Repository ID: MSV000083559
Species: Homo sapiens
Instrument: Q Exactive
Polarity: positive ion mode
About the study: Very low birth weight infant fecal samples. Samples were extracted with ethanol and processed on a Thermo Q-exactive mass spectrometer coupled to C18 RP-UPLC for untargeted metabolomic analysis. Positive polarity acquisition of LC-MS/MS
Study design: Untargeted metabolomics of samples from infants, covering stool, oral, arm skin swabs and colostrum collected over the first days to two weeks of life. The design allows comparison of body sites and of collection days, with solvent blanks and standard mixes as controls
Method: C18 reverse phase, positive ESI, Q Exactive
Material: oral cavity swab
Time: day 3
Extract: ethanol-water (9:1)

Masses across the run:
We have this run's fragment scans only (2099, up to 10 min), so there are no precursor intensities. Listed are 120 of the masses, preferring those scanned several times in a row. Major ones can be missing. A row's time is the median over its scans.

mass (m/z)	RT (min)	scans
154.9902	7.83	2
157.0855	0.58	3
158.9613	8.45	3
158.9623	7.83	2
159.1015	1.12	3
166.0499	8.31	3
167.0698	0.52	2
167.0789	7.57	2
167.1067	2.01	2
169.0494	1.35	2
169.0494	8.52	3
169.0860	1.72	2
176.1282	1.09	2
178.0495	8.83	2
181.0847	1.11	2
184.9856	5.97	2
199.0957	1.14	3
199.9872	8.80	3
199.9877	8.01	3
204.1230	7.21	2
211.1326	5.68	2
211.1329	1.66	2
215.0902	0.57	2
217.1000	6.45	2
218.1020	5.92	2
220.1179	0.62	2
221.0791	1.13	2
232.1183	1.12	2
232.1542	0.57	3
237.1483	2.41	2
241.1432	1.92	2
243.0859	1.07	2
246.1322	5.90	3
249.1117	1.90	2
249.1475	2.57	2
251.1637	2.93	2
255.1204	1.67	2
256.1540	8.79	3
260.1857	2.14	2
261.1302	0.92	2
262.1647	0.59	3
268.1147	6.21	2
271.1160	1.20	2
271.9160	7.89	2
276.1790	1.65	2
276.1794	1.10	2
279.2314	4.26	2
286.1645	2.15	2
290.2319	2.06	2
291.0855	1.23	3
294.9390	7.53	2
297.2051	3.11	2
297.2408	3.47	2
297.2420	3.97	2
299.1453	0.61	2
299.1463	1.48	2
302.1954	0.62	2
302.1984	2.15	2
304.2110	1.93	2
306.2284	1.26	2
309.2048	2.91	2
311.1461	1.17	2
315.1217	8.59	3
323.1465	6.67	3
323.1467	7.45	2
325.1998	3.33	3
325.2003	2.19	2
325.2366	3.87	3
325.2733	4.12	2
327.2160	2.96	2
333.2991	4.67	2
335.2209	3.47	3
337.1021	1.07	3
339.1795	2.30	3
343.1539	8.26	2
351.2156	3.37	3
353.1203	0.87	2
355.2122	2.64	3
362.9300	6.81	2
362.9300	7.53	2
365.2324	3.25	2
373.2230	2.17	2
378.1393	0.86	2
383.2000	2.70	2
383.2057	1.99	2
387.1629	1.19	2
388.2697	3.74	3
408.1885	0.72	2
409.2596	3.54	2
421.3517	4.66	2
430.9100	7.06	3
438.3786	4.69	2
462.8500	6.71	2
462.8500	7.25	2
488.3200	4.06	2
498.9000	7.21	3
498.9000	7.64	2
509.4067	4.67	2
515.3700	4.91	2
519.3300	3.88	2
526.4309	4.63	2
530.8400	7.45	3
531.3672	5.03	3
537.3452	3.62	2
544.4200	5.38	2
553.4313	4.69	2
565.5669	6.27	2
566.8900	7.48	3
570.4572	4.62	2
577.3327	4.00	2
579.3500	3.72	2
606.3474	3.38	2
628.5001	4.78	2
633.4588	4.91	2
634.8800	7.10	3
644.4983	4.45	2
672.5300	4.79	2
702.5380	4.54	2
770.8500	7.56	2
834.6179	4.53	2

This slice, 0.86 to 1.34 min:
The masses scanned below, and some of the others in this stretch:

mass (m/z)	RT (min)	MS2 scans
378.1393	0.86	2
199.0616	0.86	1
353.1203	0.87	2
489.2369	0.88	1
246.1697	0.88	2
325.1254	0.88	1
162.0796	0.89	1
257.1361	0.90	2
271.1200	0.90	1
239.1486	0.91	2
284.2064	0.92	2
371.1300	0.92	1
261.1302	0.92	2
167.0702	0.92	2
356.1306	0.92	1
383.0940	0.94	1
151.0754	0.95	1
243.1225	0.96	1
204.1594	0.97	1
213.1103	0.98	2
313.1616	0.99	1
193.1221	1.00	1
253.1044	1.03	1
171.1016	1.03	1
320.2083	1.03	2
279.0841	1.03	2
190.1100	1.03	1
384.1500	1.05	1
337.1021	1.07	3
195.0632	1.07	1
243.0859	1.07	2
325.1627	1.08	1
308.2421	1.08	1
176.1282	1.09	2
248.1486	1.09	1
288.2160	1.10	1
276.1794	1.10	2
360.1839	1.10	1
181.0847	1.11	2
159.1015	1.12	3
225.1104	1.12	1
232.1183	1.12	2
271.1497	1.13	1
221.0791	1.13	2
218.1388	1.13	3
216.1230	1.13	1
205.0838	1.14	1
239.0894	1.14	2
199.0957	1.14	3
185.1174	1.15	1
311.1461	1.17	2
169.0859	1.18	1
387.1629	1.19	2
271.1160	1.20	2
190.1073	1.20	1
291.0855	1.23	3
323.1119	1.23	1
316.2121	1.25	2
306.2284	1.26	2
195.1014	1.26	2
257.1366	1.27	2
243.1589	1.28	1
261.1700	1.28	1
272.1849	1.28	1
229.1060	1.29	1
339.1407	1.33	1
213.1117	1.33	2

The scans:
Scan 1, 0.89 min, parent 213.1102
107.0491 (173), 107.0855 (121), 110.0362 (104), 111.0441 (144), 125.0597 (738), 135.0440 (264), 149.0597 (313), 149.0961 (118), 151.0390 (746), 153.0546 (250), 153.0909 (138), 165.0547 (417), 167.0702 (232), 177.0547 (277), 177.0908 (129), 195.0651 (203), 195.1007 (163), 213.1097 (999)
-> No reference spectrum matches. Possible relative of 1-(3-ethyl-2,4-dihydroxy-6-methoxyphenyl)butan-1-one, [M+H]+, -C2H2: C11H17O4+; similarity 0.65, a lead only. Tentative formulas, best first: C11H17O4+, score 0.77. If C11H17O4+: assigned product ions: 195.1007 C11H15O3+, 177.0908 C11H13O2+, 167.0702 C9H11O3+, 165.0547 C9H9O3+, 153.0546 C8H9O3+, 151.0390 C8H7O3+, 149.0597 C9H9O2+, 135.0440 C8H7O2+, 125.0597 C7H9O2+, 111.0441 C6H7O2+, 107.0855 C8H11+, 107.0491 C7H7O+. Losses from the precursor: H2O to 195.1007.

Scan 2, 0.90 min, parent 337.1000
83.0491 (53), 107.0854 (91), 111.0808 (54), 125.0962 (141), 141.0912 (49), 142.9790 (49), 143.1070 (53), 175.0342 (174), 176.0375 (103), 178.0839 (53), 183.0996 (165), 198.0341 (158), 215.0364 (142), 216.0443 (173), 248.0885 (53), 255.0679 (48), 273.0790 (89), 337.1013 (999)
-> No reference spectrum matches. No formula scored well. Small ions: 107.0854 C8H11+.

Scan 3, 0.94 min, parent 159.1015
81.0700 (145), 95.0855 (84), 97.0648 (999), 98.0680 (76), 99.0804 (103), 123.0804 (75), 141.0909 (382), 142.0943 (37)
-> Likely formula C8H14O3 ([M+H]+, ion C8H15O3+). (p = 0.96).
Peak assignments:
141.0909 C8H13O2+ loss of H2O
99.0804 C6H11O+ loss of C2H4O2
97.0648 C6H9O+ loss of C2H6O2
95.0855 C7H11+ loss of CH2O2 + H2O
81.0700 C6H9+ loss of C2H6O3

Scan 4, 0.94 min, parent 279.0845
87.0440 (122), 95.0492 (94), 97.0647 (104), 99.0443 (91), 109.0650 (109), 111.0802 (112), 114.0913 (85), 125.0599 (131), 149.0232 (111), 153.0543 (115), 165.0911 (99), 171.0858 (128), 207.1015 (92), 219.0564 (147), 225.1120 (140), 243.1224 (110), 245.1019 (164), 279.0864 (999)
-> Best ion formula, uncertain: C14H15O6+. This scan alone may not settle the call. (p = 0.70).
Peak assignments:
279.0864 C14H15O6+ (precursor)
207.1015 C12H15O3+ loss of C2O3
165.0911 C10H13O2+
153.0543 C8H9O3+
149.0232 C8H5O3+
125.0599 C7H9O2+
111.0802 C7H11O+
109.0650 C7H9O+
99.0443 C5H7O2+
97.0647 C6H9O+
95.0492 C6H7O+
87.0440 C4H7O2+

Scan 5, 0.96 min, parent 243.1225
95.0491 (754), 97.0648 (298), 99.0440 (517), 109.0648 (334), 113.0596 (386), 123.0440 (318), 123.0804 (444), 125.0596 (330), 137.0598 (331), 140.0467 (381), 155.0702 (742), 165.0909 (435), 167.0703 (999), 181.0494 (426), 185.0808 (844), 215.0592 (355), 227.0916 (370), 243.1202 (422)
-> Best ion formula, uncertain: C12H19O5+. This ion alone may not settle the call. (p = 0.81).
Peak assignments:
243.1202 C12H19O5+ (precursor)
227.0916 C11H15O5+ loss of CH4
185.0808 C9H13O4+ loss of C3H6O
181.0494 C9H9O4+
167.0703 C9H11O3+ loss of C3H8O2
165.0909 C10H13O2+ loss of C2H6O3
155.0702 C8H11O3+ loss of C4H8O2
137.0598 C8H9O2+
125.0596 C7H9O2+
123.0440 C7H7O2+
113.0596 C6H9O2+
109.0648 C7H9O+
99.0440 C5H7O2+
97.0648 C6H9O+
95.0491 C6H7O+

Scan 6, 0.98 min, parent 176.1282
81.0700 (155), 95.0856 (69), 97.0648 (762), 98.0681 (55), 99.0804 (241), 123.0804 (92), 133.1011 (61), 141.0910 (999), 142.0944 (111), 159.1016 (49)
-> Elutes with scan 3, and the two masses fit one molecule, C8H14O3, as [M+H]+ there and [M+NH4]+ here. So this ion is probably C8H18NO3+.
Ranked candidates for C8H14O3 [M+NH4]+:
5-ethyl-5-[(1R)-1-hydroxyethyl]oxolan-2-one, CCC1(C(C)O)CCC(=O)O1, p=0.05
4-ethyl-5-oxohexanoic acid, CCC(CCC(=O)O)C(C)=O, p=0.05
6-(1-hydroxyethyl)-5-methyloxan-2-one, CC(O)C1OC(=O)CCC1C, p=0.04
none of these, p=0.86
Peak assignments:
159.1016 C8H15O3+ loss of NH3
141.0910 C8H13O2+ loss of H2O + NH3
99.0804 C6H11O+ loss of C2H7NO2
97.0648 C6H9O+
95.0856 C7H11+
81.0700 C6H9+

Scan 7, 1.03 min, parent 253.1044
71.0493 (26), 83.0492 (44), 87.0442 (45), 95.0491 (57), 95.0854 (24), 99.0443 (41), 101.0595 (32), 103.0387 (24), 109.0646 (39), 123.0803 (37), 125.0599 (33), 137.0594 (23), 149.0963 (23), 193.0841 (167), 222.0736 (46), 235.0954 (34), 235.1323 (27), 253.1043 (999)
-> Best ion formula, uncertain: C11H18NaO5+. (p = 0.84).
Peak assignments:
253.1043 C11H18NaO5+ (precursor)
235.0954 C11H16NaO4+ loss of H2O
193.0841 C9H14NaO3+ loss of C2H4O2
137.0594 C8H9O2+
125.0599 C7H9O2+
109.0646 C7H9O+
103.0387 C4H7O3+
101.0595 C5H9O2+
99.0443 C5H7O2+
95.0854 C7H11+
95.0491 C6H7O+
87.0442 C4H7O2+
83.0492 C5H7O+
71.0493 C4H7O+

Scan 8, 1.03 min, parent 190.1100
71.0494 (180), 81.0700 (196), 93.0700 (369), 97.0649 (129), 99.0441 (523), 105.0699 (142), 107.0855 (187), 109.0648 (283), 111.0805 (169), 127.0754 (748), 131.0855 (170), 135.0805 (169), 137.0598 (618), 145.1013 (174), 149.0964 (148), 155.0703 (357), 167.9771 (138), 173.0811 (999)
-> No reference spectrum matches. No formula scored well. Small ions: 145.1013 C11H13+, 131.0855 C10H11+, 81.0700 C6H9+.

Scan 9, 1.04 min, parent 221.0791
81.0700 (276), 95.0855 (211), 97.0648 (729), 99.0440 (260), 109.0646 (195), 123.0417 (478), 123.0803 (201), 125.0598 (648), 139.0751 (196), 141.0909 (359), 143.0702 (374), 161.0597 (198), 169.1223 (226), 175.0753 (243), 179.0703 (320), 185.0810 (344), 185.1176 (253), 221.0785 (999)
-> Best ion formula, uncertain: C10H14NaO4+. This ion alone may not settle the call. (p = 0.84).
Peak assignments:
221.0785 C10H14NaO4+ (precursor)
185.0810 C9H13O4+ loss of CHNa
179.0703 C10H11O3+
161.0597 C10H9O2+
143.0702 C7H11O3+ loss of C3H3NaO
141.0909 C8H13O2+ loss of C2HNaO2
139.0751 C8H11O2+ loss of C2H3NaO2
125.0598 C7H9O2+ loss of C3H5NaO2
123.0417 C5H8NaO2+ loss of C5H6O2
109.0646 C7H9O+
99.0440 C5H7O2+
97.0648 C6H9O+
95.0855 C7H11+
81.0700 C6H9+

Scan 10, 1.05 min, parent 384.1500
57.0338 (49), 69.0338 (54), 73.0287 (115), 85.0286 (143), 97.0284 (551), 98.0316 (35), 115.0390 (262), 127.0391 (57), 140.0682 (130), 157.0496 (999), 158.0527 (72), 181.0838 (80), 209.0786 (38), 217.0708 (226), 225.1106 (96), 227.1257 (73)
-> Likely formula C14H22O11 ([M+NH4]+, ion C14H26NO11+). (p = 0.89).
Peak assignments:
225.1106 C12H17O4+
217.0708 C9H13O6+
157.0496 C7H9O4+
127.0391 C6H7O3+
115.0390 C5H7O3+
97.0284 C5H5O2+
85.0286 C4H5O2+
73.0287 C3H5O2+
69.0338 C4H5O+
57.0338 C3H5O+

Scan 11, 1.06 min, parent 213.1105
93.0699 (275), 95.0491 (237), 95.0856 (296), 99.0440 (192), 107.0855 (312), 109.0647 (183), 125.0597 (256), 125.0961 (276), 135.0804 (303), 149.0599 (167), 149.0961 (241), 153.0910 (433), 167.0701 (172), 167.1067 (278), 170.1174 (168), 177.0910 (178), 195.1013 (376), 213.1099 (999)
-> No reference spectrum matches. No formula scored well. Losses from the precursor: H2O to 195.1013, C2H6O to 167.0701. Small ions: 107.0855 C8H11+, 95.0856 C7H11+, 93.0699 C7H9+.

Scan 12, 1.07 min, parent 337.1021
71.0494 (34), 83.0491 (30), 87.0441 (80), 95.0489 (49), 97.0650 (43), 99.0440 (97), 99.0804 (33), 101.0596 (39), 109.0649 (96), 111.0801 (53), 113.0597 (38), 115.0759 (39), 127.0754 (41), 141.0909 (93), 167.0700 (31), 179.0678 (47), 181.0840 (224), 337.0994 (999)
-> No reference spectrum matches. No formula scored well. Small ions: 87.0441 C4H7O2+.

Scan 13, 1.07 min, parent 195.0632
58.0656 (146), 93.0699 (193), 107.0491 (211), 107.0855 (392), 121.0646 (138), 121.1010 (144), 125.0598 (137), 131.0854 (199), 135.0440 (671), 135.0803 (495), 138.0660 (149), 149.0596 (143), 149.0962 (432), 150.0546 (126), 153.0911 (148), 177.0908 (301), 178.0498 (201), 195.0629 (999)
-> Best ion formula, uncertain: C8H12NaO4+. This scan alone may not settle the call. (p = 0.77).
Peak assignments:
195.0629 C8H12NaO4+ (precursor)
135.0440 C8H7O2+
125.0598 C7H9O2+ loss of CH3NaO2
121.0646 C8H9O+
107.0491 C7H7O+
93.0699 C7H9+

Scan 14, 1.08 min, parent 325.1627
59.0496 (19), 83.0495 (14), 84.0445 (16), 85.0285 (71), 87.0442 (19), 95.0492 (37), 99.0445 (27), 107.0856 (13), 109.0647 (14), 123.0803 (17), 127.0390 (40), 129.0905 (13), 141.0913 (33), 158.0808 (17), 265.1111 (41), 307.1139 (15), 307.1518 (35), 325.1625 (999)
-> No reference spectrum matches. No formula scored well. Losses from the precursor: H2O to 307.1518. Small ions: 107.0856 C8H11+, 87.0442 C4H7O2+, 85.0285 C4H5O2+, 84.0445 C4H6NO+, 59.0496 C3H7O+.

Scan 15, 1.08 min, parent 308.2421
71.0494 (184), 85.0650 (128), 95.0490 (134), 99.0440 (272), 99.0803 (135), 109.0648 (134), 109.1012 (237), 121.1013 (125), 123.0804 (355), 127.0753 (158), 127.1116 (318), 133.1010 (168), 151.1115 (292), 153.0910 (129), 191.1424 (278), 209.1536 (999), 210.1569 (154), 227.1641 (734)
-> Likely formula C15H30O5 ([M+NH4]+, ion C15H34NO5+). (p = 0.76).
Peak assignments:
227.1641 C13H23O3+
209.1536 C13H21O2+
191.1424 C13H19O+
151.1115 C10H15O+
127.1116 C8H15O+
127.0753 C7H11O2+
109.1012 C8H13+
109.0648 C7H9O+
99.0803 C6H11O+
99.0440 C5H7O2+
95.0490 C6H7O+
85.0650 C5H9O+
71.0494 C4H7O+

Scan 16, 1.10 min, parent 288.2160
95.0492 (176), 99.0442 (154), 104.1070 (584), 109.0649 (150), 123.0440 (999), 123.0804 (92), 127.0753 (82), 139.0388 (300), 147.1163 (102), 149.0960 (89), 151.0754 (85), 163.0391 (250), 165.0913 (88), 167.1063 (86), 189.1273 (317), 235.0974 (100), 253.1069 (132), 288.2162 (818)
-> Best ion formula, uncertain: C15H30NO4+. This scan alone may not settle the call. (p = 0.68).
Peak assignments:
288.2162 C15H30NO4+ (precursor)
189.1273 C13H17O+
151.0754 C9H11O2+
147.1163 C11H15+
139.0388 C7H7O3+
127.0753 C7H11O2+
123.0440 C7H7O2+
109.0649 C7H9O+
104.1070 C5H14NO+
99.0442 C5H7O2+
95.0492 C6H7O+

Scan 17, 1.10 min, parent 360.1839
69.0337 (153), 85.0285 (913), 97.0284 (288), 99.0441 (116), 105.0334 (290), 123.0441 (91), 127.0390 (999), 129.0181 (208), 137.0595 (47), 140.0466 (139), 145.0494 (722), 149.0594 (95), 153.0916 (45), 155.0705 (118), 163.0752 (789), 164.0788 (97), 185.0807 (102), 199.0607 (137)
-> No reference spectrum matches. Tentative formulas, best first: C17H30NO5S+, score 0.44. Small ions: 85.0285 C4H5O2+.

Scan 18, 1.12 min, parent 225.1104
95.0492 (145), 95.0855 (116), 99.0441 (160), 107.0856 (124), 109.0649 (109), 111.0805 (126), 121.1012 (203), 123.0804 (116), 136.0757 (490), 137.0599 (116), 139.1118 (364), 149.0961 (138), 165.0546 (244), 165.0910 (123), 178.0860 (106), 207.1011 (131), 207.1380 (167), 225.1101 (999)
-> Likely formula C12H16O4 ([M+H]+, ion C12H17O4+). This scan alone may not settle the call. (p = 0.71).
Peak assignments:
225.1101 C12H17O4+ (precursor)
207.1011 C12H15O3+ loss of H2O
165.0910 C10H13O2+ loss of C2H4O2
165.0546 C9H9O3+ loss of C3H8O
139.1118 C9H15O+ loss of C3H2O3
137.0599 C8H9O2+ loss of C4H8O2
111.0805 C7H11O+
109.0649 C7H9O+
107.0856 C8H11+
99.0441 C5H7O2+
95.0855 C7H11+
95.0492 C6H7O+

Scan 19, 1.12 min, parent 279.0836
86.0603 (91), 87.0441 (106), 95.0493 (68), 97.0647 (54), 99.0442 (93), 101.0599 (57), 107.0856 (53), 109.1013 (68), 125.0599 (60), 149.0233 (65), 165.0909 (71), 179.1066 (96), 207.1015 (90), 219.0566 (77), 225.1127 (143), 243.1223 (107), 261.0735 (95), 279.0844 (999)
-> Best ion formula, uncertain: C14H15O6+. This scan alone may not settle the call. (p = 0.70).
Peak assignments:
279.0844 C14H15O6+ (precursor)
261.0735 C14H13O5+ loss of H2O
207.1015 C12H15O3+ loss of C2O3
179.1066 C11H15O2+ loss of C3O4
165.0909 C10H13O2+
149.0233 C8H5O3+
125.0599 C7H9O2+
107.0856 C8H11+
101.0599 C5H9O2+
99.0442 C5H7O2+
97.0647 C6H9O+
95.0493 C6H7O+
87.0441 C4H7O2+

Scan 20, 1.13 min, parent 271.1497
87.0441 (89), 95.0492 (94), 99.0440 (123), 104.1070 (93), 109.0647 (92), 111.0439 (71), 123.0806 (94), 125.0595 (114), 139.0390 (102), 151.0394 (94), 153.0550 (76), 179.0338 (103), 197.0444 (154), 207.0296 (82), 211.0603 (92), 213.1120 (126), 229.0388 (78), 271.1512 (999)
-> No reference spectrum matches. No formula scored well. Small ions: 104.1070 C5H14NO+, 87.0441 C4H7O2+.

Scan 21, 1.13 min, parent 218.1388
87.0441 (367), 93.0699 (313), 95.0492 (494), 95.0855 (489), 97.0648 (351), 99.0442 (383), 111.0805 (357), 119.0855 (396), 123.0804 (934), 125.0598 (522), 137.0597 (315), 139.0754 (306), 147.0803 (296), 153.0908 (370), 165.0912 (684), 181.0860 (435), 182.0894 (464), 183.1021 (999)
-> Likely formula C10H16O4 ([M+NH4]+, ion C10H20NO4+). (p = 0.97).
Peak assignments:
183.1021 C10H15O3+ loss of H2O + NH3
165.0912 C10H13O2+ loss of 2 H2O + NH3
147.0803 C10H11O+
139.0754 C8H11O2+
137.0597 C8H9O2+
125.0598 C7H9O2+
119.0855 C9H11+
111.0805 C7H11O+
99.0442 C5H7O2+
97.0648 C6H9O+
95.0855 C7H11+
95.0492 C6H7O+
93.0699 C7H9+
87.0441 C4H7O2+

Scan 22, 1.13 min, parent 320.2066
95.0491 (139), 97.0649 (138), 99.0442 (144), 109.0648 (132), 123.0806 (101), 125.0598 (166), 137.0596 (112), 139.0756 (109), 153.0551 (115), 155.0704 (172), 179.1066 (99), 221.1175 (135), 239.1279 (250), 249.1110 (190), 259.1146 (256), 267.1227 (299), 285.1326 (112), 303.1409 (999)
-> Best ion formula, uncertain: C15H30NO6+. This ion alone may not settle the call.

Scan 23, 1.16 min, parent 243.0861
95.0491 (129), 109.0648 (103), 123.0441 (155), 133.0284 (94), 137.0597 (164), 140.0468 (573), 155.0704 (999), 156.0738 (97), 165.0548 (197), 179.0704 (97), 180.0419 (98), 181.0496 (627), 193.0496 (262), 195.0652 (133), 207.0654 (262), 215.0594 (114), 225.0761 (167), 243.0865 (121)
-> Likely formula C11H14O6 ([M+H]+, ion C11H15O6+). (p = 0.97).
Ranked candidates for C11H14O6 [M+H]+:
2,3-dihydroxy-1-(4-hydroxy-3,5-dimethoxyphenyl)propan-1-one, COc1cc(C(=O)C(O)CO)cc(OC)c1O, p=0.48
methyl 2-hydroxy-2-(4-hydroxy-3,5-dimethoxyphenyl)acetate, COC(=O)C(O)c1cc(OC)c(O)c(OC)c1, p=0.04
none of these, p=0.48
Peak assignments:
243.0865 C11H15O6+ (precursor)
225.0761 C11H13O5+ loss of H2O
207.0654 C11H11O4+ loss of 2 H2O
195.0652 C10H11O4+ loss of CH4O2
193.0496 C10H9O4+
181.0496 C9H9O4+ loss of C2H6O2
179.0704 C10H11O3+ loss of CH2O2 + H2O
165.0548 C9H9O3+ loss of C2H6O3
155.0704 C8H11O3+ loss of C3H4O3
137.0597 C8H9O2+
133.0284 C8H5O2+
123.0441 C7H7O2+
109.0648 C7H9O+
95.0491 C6H7O+

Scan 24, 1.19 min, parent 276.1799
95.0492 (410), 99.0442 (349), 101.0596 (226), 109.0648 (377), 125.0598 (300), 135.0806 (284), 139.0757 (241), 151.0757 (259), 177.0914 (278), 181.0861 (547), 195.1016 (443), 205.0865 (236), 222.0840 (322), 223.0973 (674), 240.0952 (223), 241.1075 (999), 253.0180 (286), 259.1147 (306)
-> Best ion formula, uncertain: C13H26NO5+. This ion alone may not settle the call. (p = 0.84).
Peak assignments:
195.1016 C11H15O3+
181.0861 C10H13O3+
177.0914 C11H13O2+
151.0757 C9H11O2+
139.0757 C8H11O2+
125.0598 C7H9O2+
109.0648 C7H9O+
101.0596 C5H9O2+
99.0442 C5H7O2+
95.0492 C6H7O+

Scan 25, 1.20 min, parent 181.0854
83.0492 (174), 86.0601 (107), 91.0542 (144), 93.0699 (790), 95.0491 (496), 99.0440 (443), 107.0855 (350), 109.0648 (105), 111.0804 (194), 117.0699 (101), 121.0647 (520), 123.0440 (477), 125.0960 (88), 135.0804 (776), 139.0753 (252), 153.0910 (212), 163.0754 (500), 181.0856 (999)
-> This mass peaks at the same time as that of scan 3, and together they fit one molecule, C8H14O3, as [M+H]+ there and [M+Na]+ here. Going by this scan only: Composition C10H13O3+; not identified further. (p = 1.00).
Peak assignments:
181.0856 C10H13O3+ (precursor)
163.0754 C10H11O2+ loss of H2O
139.0753 C8H11O2+ loss of C2H2O
123.0440 C7H7O2+ loss of C3H6O
121.0647 C8H9O+ loss of C2H4O2
117.0699 C9H9+ loss of CH2O2 + H2O
111.0804 C7H11O+ loss of C3H2O2
109.0648 C7H9O+ loss of C3H4O2
107.0855 C8H11+ loss of C2H2O3
99.0440 C5H7O2+ loss of C5H6O
95.0491 C6H7O+ loss of C4H6O2
93.0699 C7H9+ loss of C3H4O3
91.0542 C7H7+ loss of C3H6O3
83.0492 C5H7O+ loss of C5H6O2

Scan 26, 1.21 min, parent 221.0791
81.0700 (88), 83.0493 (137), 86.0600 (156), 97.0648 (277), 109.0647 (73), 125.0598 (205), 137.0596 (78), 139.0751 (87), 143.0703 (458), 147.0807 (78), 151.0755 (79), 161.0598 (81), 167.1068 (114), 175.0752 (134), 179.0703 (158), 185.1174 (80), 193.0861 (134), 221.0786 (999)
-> Best ion formula, uncertain: C10H14NaO4+. (p = 0.61).
Ranked candidates for C10H14O4 [M+Na]+:
3,4-diacetylhexane-2,5-dione, CC(=O)C(C(C)=O)C(C(C)=O)C(C)=O, p=0.10
none of these, p=0.90
Peak assignments:
221.0786 C10H14NaO4+ (precursor)
179.0703 C10H11O3+
161.0598 C10H9O2+
151.0755 C9H11O2+ loss of CH3NaO2
147.0807 C10H11O+
143.0703 C7H11O3+ loss of C3H3NaO
139.0751 C8H11O2+ loss of C2H3NaO2
137.0596 C8H9O2+ loss of C2H5NaO2
125.0598 C7H9O2+ loss of C3H5NaO2
109.0647 C7H9O+
97.0648 C6H9O+
83.0493 C5H7O+
81.0700 C6H9+

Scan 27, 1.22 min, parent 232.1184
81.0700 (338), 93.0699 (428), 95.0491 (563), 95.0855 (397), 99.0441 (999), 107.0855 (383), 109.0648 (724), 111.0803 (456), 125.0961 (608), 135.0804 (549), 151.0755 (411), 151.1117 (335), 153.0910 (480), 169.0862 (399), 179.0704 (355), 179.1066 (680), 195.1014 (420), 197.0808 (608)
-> Likely formula C10H14O5 ([M+NH4]+, ion C10H18NO5+). This scan alone may not settle the call. (p = 0.92).
Peak assignments:
197.0808 C10H13O4+ loss of H2O + NH3
179.0704 C10H11O3+ loss of 2 H2O + NH3
169.0862 C9H13O3+ loss of CH5NO2
151.0755 C9H11O2+
111.0803 C7H11O+
109.0648 C7H9O+
107.0855 C8H11+
99.0441 C5H7O2+
95.0855 C7H11+
95.0491 C6H7O+
93.0699 C7H9+
81.0700 C6H9+

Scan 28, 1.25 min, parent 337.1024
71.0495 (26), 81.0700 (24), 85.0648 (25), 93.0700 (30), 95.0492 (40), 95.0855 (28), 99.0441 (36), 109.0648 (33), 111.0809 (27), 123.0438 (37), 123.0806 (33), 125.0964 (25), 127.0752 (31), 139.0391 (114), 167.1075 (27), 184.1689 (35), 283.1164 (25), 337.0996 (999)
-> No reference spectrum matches. Tentative formulas, best first: C15H17N2O7+, score 0.27. Small ions: 95.0855 C7H11+, 93.0700 C7H9+, 81.0700 C6H9+.

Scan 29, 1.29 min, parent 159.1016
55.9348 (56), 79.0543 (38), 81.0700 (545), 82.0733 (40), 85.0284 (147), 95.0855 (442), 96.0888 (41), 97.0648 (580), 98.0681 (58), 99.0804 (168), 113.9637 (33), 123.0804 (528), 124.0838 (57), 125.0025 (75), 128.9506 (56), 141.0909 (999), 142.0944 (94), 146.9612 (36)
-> Likely formula C8H14O3 ([M+H]+, ion C8H15O3+). (p = 0.99).
Peak assignments:
141.0909 C8H13O2+ loss of H2O
99.0804 C6H11O+ loss of C2H4O2
97.0648 C6H9O+ loss of C2H6O2
95.0855 C7H11+ loss of CH2O2 + H2O
85.0284 C4H5O2+ loss of C4H10O
81.0700 C6H9+ loss of C2H6O3

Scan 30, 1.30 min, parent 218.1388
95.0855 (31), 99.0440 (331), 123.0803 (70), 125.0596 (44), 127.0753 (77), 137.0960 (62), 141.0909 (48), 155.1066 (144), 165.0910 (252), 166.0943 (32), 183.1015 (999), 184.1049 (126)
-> Likely formula C10H16O4 ([M+NH4]+, ion C10H20NO4+). (p = 0.99).
Ranked candidates for C10H16O4 [M+NH4]+:
6,9-dioxo-decanoic acid, CC(=O)CCC(=O)CCCCC(=O)O, p=0.18
none of these, p=0.82
Peak assignments:
183.1015 C10H15O3+ loss of H2O + NH3
165.0910 C10H13O2+ loss of 2 H2O + NH3
155.1066 C9H15O2+ loss of CH5NO2
141.0909 C8H13O2+ loss of C2H7NO2
127.0753 C7H11O2+ loss of C3H9NO2
125.0596 C7H9O2+
99.0440 C5H7O2+

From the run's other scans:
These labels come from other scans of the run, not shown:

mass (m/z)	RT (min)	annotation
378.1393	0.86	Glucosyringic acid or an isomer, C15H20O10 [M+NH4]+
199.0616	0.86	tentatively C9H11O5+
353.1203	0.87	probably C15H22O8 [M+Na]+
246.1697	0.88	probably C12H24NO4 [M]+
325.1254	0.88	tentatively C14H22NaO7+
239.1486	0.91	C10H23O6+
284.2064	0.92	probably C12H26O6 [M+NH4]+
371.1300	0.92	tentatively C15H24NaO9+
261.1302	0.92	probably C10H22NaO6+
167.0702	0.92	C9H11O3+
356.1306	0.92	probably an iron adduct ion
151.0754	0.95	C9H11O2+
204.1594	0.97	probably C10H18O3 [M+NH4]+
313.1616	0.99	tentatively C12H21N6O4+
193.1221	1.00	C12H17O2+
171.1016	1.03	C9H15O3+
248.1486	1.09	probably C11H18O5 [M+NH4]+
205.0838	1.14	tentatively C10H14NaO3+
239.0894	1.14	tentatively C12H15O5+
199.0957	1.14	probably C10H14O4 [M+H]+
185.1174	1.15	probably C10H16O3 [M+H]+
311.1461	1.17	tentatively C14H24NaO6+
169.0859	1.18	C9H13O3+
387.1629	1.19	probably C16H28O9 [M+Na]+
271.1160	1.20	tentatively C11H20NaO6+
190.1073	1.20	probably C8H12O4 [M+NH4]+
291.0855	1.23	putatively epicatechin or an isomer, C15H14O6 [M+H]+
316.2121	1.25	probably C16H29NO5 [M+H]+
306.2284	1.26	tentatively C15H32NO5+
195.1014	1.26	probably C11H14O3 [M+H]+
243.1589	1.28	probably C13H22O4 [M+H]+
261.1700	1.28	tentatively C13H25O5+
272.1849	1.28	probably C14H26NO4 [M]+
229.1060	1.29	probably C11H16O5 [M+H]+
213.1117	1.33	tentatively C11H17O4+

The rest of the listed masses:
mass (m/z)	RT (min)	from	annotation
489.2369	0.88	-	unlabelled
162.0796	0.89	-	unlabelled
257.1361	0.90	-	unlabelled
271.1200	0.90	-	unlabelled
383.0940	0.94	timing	probably [M+Na]+ of the molecule that gives 378.1393 (Glucosyringic acid or an isomer)
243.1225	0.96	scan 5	tentatively C12H19O5+
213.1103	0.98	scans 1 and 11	unlabelled
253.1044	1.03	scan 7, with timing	probably [M+Na]+ of the molecule that gives 248.1486 (C11H18O5)
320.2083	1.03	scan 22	tentatively C15H30NO6+
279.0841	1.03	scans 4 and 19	tentatively C14H15O6+
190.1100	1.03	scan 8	unlabelled
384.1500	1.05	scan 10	probably C14H22O11 [M+NH4]+
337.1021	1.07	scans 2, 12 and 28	unlabelled
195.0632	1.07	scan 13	tentatively C8H12NaO4+
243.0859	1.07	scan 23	probably C11H14O6 [M+H]+
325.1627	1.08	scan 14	unlabelled
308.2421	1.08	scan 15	probably C15H30O5 [M+NH4]+
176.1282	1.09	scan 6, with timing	probably [M+NH4]+ of the molecule that gives 159.1015 (C8H14O3)
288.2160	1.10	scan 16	tentatively C15H30NO4+
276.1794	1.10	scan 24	tentatively C13H26NO5+
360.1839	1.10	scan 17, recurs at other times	unlabelled (perhaps background, or a peak's tail)
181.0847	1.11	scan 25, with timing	C10H13O3+, though it may just be [M+Na]+ of the molecule that gives 159.1015 (C8H14O3)
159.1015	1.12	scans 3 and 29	probably C8H14O3 [M+H]+
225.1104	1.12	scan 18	probably C12H16O4 [M+H]+
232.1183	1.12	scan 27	probably C10H14O5 [M+NH4]+
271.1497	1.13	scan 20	unlabelled
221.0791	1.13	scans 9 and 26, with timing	probably [M+Na]+ of the molecule that gives 199.0957 (C10H14O4)
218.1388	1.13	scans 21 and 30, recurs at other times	probably C10H16O4 [M+NH4]+ (perhaps background, or a peak's tail)
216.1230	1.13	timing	probably [M+NH4]+ of the molecule that gives 199.0957 (C10H14O4)
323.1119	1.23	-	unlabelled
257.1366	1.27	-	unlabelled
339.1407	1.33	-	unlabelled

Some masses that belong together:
- At 0.86 min, 2 masses probably come from one molecule, Glucosyringic acid or an isomer (C15H20O10): 378.1393 [M+NH4]+ and 383.0940 [M+Na]+.
- At 1.09 min, 2 masses probably come from one molecule, C11H18O5: 248.1486 [M+NH4]+ and 253.1044 [M+Na]+.
- At 1.12 min, 2 masses probably come from one molecule, C8H14O3: 159.1015 [M+H]+ and 176.1282 [M+NH4]+.
- At 1.14 min, 3 masses probably come from one molecule, C10H14O4: 199.0957 [M+H]+, 221.0791 [M+Na]+ and 216.1230 [M+NH4]+.